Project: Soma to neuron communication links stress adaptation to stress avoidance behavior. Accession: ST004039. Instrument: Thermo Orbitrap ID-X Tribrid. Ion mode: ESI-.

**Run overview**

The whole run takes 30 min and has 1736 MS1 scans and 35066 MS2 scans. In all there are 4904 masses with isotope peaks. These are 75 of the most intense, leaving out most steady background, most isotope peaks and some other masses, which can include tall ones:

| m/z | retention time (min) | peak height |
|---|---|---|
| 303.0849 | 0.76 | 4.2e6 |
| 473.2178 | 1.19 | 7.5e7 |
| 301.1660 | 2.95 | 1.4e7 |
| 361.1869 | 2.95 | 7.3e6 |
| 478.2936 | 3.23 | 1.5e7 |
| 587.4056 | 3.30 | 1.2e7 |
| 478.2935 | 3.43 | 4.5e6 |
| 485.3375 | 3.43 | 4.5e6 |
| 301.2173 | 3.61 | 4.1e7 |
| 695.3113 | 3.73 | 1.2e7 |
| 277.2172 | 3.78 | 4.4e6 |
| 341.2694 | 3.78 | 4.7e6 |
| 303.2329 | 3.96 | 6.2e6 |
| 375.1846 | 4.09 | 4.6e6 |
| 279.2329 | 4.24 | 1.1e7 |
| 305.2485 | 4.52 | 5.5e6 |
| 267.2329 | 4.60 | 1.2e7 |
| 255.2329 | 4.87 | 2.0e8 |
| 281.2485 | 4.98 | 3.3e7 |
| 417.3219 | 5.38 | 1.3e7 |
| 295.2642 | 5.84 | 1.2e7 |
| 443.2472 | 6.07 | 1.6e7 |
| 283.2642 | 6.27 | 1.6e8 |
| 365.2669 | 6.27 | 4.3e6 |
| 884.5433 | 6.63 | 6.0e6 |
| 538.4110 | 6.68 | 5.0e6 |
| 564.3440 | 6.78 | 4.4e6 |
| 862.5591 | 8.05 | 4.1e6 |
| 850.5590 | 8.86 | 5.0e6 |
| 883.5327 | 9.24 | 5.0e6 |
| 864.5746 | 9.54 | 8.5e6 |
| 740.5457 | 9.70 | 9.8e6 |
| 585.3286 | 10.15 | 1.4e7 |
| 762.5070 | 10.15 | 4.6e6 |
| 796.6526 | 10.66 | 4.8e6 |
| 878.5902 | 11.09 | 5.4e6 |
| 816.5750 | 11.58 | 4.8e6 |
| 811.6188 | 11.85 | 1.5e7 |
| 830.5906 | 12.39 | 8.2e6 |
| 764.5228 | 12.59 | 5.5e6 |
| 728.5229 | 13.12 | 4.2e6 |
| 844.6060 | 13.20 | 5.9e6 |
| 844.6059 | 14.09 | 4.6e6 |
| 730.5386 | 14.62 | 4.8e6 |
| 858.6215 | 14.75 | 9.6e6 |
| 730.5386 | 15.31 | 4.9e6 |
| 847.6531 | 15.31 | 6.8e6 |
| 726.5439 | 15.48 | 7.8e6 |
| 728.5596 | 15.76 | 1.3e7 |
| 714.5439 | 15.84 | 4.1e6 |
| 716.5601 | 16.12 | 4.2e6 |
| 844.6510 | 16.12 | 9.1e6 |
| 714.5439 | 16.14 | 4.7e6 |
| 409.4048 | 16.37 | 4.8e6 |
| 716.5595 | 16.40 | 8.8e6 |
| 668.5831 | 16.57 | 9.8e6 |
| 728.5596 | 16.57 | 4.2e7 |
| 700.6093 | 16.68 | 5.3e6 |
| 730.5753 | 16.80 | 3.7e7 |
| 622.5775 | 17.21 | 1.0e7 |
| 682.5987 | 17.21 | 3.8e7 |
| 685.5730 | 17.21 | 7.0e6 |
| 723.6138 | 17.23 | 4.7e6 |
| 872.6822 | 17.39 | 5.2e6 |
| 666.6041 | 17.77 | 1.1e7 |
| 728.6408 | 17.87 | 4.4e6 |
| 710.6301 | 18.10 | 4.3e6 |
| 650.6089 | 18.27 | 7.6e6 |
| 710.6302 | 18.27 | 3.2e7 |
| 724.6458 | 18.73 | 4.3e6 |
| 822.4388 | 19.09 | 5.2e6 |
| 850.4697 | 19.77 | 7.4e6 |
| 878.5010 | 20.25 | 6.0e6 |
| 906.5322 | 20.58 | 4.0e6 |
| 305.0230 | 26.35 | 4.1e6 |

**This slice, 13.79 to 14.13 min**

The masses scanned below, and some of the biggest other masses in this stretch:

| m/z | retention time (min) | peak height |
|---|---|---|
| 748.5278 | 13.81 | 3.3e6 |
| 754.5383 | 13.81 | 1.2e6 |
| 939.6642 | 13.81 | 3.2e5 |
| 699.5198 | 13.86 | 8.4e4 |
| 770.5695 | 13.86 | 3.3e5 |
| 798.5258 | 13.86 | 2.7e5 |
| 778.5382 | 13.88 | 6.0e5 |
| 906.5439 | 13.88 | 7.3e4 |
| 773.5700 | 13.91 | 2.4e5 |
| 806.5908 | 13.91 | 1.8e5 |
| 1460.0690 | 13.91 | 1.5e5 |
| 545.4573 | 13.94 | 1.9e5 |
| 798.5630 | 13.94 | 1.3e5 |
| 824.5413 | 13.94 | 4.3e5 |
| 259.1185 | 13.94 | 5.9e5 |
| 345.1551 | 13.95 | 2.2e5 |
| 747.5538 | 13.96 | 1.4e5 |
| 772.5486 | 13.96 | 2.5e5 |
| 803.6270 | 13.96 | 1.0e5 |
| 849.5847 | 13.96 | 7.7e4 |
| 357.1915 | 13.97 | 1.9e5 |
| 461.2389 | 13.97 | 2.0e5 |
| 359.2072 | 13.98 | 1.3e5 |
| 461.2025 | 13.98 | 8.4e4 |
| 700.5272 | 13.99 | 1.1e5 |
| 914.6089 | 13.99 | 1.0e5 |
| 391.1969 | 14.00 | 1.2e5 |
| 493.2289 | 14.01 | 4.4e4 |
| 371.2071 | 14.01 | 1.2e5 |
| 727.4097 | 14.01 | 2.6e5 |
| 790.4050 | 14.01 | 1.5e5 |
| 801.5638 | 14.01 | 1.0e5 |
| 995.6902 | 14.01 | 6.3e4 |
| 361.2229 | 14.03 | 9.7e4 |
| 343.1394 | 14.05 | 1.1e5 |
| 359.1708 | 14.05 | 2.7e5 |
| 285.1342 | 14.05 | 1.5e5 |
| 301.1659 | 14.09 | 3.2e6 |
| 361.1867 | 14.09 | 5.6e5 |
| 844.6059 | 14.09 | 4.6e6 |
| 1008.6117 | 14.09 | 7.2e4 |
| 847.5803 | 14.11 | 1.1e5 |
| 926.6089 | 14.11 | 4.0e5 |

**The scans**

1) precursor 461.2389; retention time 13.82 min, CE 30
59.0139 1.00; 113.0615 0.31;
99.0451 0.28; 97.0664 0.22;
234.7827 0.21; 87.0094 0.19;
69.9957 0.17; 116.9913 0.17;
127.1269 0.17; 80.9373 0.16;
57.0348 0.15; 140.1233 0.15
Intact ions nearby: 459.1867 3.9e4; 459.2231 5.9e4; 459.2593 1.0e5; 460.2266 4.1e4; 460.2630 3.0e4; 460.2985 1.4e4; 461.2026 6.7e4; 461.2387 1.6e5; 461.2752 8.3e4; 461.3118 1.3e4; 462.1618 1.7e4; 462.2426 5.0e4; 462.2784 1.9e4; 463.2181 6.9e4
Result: Tentative composition C22H37O10-. The spectrum may be mixed.
Assigned peaks: 57.0348 = C3H5O-; 59.0139 = C2H3O2-; 87.0094 = C3H3O3-; 97.0664 = C6H9O-; 99.0451 = C5H7O2-; 113.0615 = C6H9O2-

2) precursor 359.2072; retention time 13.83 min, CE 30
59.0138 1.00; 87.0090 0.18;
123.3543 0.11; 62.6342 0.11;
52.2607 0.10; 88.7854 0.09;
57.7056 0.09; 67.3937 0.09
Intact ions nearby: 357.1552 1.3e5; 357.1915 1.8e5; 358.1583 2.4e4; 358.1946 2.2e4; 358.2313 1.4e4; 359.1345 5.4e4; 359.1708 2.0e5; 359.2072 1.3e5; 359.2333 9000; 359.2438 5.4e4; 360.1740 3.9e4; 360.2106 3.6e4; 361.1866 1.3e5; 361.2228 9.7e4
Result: Composition C18H31O7-; not identified further. The spectrum may be mixed.
Assigned peaks: 59.0138 = C2H3O2-; 87.0090 = C3H3O3-

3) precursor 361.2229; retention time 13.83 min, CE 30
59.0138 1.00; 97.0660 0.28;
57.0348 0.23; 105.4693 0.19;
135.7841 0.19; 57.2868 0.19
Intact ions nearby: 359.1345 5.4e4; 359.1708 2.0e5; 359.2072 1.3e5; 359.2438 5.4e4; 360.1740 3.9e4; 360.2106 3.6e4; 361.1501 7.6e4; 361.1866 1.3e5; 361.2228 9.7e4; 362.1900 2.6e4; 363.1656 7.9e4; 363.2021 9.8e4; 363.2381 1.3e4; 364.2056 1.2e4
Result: Composition C18H33O7-; not identified further. The spectrum may be mixed.
Assigned peaks: 57.0348 = C3H5O-; 59.0138 = C2H3O2-; 97.0660 = C6H9O-

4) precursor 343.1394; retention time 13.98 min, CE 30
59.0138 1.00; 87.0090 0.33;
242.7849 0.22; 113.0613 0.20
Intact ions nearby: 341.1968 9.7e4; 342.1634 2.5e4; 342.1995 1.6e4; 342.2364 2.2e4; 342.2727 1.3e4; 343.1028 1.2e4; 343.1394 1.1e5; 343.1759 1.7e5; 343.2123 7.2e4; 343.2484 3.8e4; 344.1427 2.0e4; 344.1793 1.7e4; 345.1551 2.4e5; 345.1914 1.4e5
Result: Composition C16H23O8-; not identified further.
Assigned peaks: 59.0138 = C2H3O2-; 87.0090 = C3H3O3-; 113.0613 = C6H9O2-

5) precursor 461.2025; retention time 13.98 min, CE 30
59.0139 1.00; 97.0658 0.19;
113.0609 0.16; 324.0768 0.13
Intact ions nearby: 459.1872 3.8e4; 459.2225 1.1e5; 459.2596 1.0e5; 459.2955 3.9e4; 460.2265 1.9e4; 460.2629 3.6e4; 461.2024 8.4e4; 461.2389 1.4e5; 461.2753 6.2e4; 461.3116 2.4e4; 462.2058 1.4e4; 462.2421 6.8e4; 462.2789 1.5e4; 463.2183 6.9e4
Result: Composition C21H33O11-; not identified further.
Assigned peaks: 59.0139 = C2H3O2-; 97.0658 = C6H9O-; 113.0609 = C6H9O2-

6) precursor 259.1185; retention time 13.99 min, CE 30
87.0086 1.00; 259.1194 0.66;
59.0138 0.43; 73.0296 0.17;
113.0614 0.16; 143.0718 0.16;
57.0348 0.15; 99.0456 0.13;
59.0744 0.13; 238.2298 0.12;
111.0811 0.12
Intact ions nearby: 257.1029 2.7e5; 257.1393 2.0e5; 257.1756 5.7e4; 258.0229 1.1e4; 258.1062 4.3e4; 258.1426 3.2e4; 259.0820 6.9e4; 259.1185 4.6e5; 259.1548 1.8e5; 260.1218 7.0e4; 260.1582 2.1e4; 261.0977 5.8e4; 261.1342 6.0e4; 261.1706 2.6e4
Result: Composition C12H19O6-; not identified further.
Assigned peaks: 57.0348 = C3H5O-; 59.0138 = C2H3O2-; 73.0296 = C3H5O2-; 87.0086 = C3H3O3-; 99.0456 = C5H7O2-; 111.0811 = C7H11O-; 113.0614 = C6H9O2-; 143.0718 = C7H11O3-; 259.1194 = C12H19O6- precursor

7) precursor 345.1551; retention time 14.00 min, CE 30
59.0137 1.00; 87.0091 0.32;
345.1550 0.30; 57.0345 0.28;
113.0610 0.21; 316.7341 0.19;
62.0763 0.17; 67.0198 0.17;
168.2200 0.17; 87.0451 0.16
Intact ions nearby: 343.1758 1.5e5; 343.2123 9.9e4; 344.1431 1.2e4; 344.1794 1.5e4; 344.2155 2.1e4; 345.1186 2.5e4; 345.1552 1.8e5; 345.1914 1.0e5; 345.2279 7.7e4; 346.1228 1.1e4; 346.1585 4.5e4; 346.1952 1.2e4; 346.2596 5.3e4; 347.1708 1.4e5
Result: Composition C16H25O8-; not identified further.
Assigned peaks: 57.0345 = C3H5O-; 59.0137 = C2H3O2-; 67.0198 = C4H3O-; 87.0091 = C3H3O3-; 87.0451 = C4H7O2-; 113.0610 = C6H9O2-; 345.1550 = C16H25O8- precursor

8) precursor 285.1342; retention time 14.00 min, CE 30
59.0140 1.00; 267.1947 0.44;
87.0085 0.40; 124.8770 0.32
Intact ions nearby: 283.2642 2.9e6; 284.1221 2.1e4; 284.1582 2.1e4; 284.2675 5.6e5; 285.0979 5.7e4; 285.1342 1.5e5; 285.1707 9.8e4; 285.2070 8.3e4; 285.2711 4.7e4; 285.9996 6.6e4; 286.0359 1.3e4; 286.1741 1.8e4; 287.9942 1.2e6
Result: Composition C14H21O6-; not identified further.
Assigned peaks: 59.0140 = C2H3O2-; 87.0085 = C3H3O3-

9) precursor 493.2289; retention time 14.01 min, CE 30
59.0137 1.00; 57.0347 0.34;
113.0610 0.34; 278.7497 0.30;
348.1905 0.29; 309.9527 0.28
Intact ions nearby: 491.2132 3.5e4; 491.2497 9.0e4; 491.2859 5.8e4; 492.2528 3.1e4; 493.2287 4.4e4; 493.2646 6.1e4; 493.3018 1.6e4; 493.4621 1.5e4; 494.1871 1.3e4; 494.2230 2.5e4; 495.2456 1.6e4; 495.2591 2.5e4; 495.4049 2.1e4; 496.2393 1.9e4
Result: Composition C22H37O12-; not identified further. Another ion of the same compound would help confirm this.
Assigned peaks: 57.0347 = C3H5O-; 59.0137 = C2H3O2-; 113.0610 = C6H9O2-

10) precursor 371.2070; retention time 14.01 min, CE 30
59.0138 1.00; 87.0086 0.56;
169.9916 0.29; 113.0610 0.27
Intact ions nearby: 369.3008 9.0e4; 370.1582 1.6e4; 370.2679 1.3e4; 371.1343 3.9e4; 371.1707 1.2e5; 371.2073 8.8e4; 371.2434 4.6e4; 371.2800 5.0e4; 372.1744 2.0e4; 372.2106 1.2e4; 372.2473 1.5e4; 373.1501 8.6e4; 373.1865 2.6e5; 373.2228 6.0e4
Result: Composition C19H31O7-; not identified further.
Assigned peaks: 59.0138 = C2H3O2-; 87.0086 = C3H3O3-; 113.0610 = C6H9O2-

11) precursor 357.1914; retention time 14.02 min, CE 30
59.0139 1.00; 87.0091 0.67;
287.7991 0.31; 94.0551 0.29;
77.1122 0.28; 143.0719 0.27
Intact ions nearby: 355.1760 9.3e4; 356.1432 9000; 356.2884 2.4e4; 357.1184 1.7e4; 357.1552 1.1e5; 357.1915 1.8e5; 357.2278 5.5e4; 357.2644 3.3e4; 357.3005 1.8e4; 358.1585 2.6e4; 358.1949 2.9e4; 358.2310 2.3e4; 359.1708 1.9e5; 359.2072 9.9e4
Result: Composition C18H29O7-; not identified further.
Assigned peaks: 59.0139 = C2H3O2-; 87.0091 = C3H3O3-; 143.0719 = C7H11O3-

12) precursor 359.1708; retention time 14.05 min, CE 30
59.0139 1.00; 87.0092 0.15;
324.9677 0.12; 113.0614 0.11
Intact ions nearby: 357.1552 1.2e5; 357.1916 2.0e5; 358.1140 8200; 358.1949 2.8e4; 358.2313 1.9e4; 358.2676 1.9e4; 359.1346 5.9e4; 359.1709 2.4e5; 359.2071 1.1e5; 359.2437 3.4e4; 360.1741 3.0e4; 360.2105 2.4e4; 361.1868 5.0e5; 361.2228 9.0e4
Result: Composition C17H27O8-; not identified further.
Assigned peaks: 59.0139 = C2H3O2-; 87.0092 = C3H3O3-; 113.0614 = C6H9O2-

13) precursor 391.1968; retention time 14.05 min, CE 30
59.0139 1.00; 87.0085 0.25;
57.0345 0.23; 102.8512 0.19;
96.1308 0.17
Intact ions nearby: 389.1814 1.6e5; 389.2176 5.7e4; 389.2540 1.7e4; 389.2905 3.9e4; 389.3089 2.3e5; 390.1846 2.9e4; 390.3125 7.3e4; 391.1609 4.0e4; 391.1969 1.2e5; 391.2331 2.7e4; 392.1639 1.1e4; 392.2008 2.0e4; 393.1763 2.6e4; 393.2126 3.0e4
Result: Composition C18H31O9-; not identified further.
Assigned peaks: 57.0345 = C3H5O-; 59.0139 = C2H3O2-; 87.0085 = C3H3O3-

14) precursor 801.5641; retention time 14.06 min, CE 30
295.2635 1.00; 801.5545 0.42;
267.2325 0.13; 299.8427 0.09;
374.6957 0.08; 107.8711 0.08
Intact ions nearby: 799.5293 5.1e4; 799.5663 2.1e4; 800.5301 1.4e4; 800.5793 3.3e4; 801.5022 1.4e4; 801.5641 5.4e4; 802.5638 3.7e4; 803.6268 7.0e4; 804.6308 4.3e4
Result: Tentative composition C44H82O10P-.
Assigned peaks: 267.2325 = C17H31O2-; 295.2635 = C19H35O2-

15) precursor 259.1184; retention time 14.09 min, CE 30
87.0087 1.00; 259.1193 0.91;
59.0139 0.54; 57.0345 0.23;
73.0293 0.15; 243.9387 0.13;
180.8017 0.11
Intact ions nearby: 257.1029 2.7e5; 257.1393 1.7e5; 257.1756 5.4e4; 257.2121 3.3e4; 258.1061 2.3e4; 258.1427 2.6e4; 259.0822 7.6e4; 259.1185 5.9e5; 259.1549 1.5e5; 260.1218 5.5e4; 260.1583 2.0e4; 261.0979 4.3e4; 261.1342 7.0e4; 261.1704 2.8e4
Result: Composition C12H19O6-; not identified further.
Assigned peaks: 57.0345 = C3H5O-; 59.0139 = C2H3O2-; 73.0293 = C3H5O2-; 87.0087 = C3H3O3-; 259.1193 = C12H19O6- precursor

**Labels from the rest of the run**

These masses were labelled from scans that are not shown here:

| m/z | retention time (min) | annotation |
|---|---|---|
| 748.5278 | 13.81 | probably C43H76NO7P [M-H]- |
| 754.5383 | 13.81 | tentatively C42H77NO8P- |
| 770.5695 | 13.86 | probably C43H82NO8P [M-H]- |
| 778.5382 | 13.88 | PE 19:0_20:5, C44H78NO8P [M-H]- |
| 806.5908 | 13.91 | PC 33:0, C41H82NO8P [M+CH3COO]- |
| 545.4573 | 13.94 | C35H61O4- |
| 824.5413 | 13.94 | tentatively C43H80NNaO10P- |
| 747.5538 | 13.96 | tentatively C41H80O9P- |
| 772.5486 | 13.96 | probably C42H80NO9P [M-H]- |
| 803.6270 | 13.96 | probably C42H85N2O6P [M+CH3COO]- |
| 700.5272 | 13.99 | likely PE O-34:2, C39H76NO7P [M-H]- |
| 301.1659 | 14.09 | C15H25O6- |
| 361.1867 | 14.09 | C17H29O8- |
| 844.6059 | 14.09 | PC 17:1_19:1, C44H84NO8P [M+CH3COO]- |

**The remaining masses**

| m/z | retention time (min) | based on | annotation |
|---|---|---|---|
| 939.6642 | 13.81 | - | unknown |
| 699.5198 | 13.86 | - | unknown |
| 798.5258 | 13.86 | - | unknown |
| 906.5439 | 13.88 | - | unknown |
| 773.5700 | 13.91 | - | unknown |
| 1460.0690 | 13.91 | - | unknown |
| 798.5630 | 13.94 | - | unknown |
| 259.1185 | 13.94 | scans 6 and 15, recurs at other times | C12H19O6- (perhaps background, or a peak's tail) |
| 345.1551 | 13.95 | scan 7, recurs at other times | C16H25O8- (perhaps background, or a peak's tail) |
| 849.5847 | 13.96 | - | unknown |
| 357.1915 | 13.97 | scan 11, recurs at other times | C18H29O7- (perhaps background, or a peak's tail) |
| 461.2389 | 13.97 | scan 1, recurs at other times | tentatively C22H37O10- (the spectrum may be mixed) (perhaps background, or a peak's tail) |
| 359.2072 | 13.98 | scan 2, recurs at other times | C18H31O7- (the spectrum may be mixed) (perhaps background, or a peak's tail) |
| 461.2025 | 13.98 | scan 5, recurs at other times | C21H33O11- (perhaps background, or a peak's tail) |
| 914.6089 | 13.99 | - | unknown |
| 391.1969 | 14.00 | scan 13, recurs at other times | C18H31O9- (perhaps background, or a peak's tail) |
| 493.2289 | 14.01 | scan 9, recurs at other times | probably C22H37O12- (perhaps background, or a peak's tail) |
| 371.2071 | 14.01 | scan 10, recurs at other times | C19H31O7- (perhaps background, or a peak's tail) |
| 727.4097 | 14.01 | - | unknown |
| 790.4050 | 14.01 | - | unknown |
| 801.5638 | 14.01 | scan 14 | tentatively C44H82O10P- |
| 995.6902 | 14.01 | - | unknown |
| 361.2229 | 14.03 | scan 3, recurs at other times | C18H33O7- (the spectrum may be mixed) (perhaps background, or a peak's tail) |
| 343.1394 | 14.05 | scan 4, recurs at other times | C16H23O8- (perhaps background, or a peak's tail) |
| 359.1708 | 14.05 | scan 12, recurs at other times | C17H27O8- (perhaps background, or a peak's tail) |
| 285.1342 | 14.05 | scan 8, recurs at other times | C14H21O6- (perhaps background, or a peak's tail) |
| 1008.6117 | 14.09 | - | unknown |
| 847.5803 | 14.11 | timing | probably [M+NO3]- of the molecule that gives 844.6059 (PC 17:1_19:1) |
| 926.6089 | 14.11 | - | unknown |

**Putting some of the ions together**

- At 14.09 min, 2 masses probably come from one molecule, PC 17:1_19:1 (C44H84NO8P): 844.6059 [M+CH3COO]- and 847.5803 [M+NO3]-.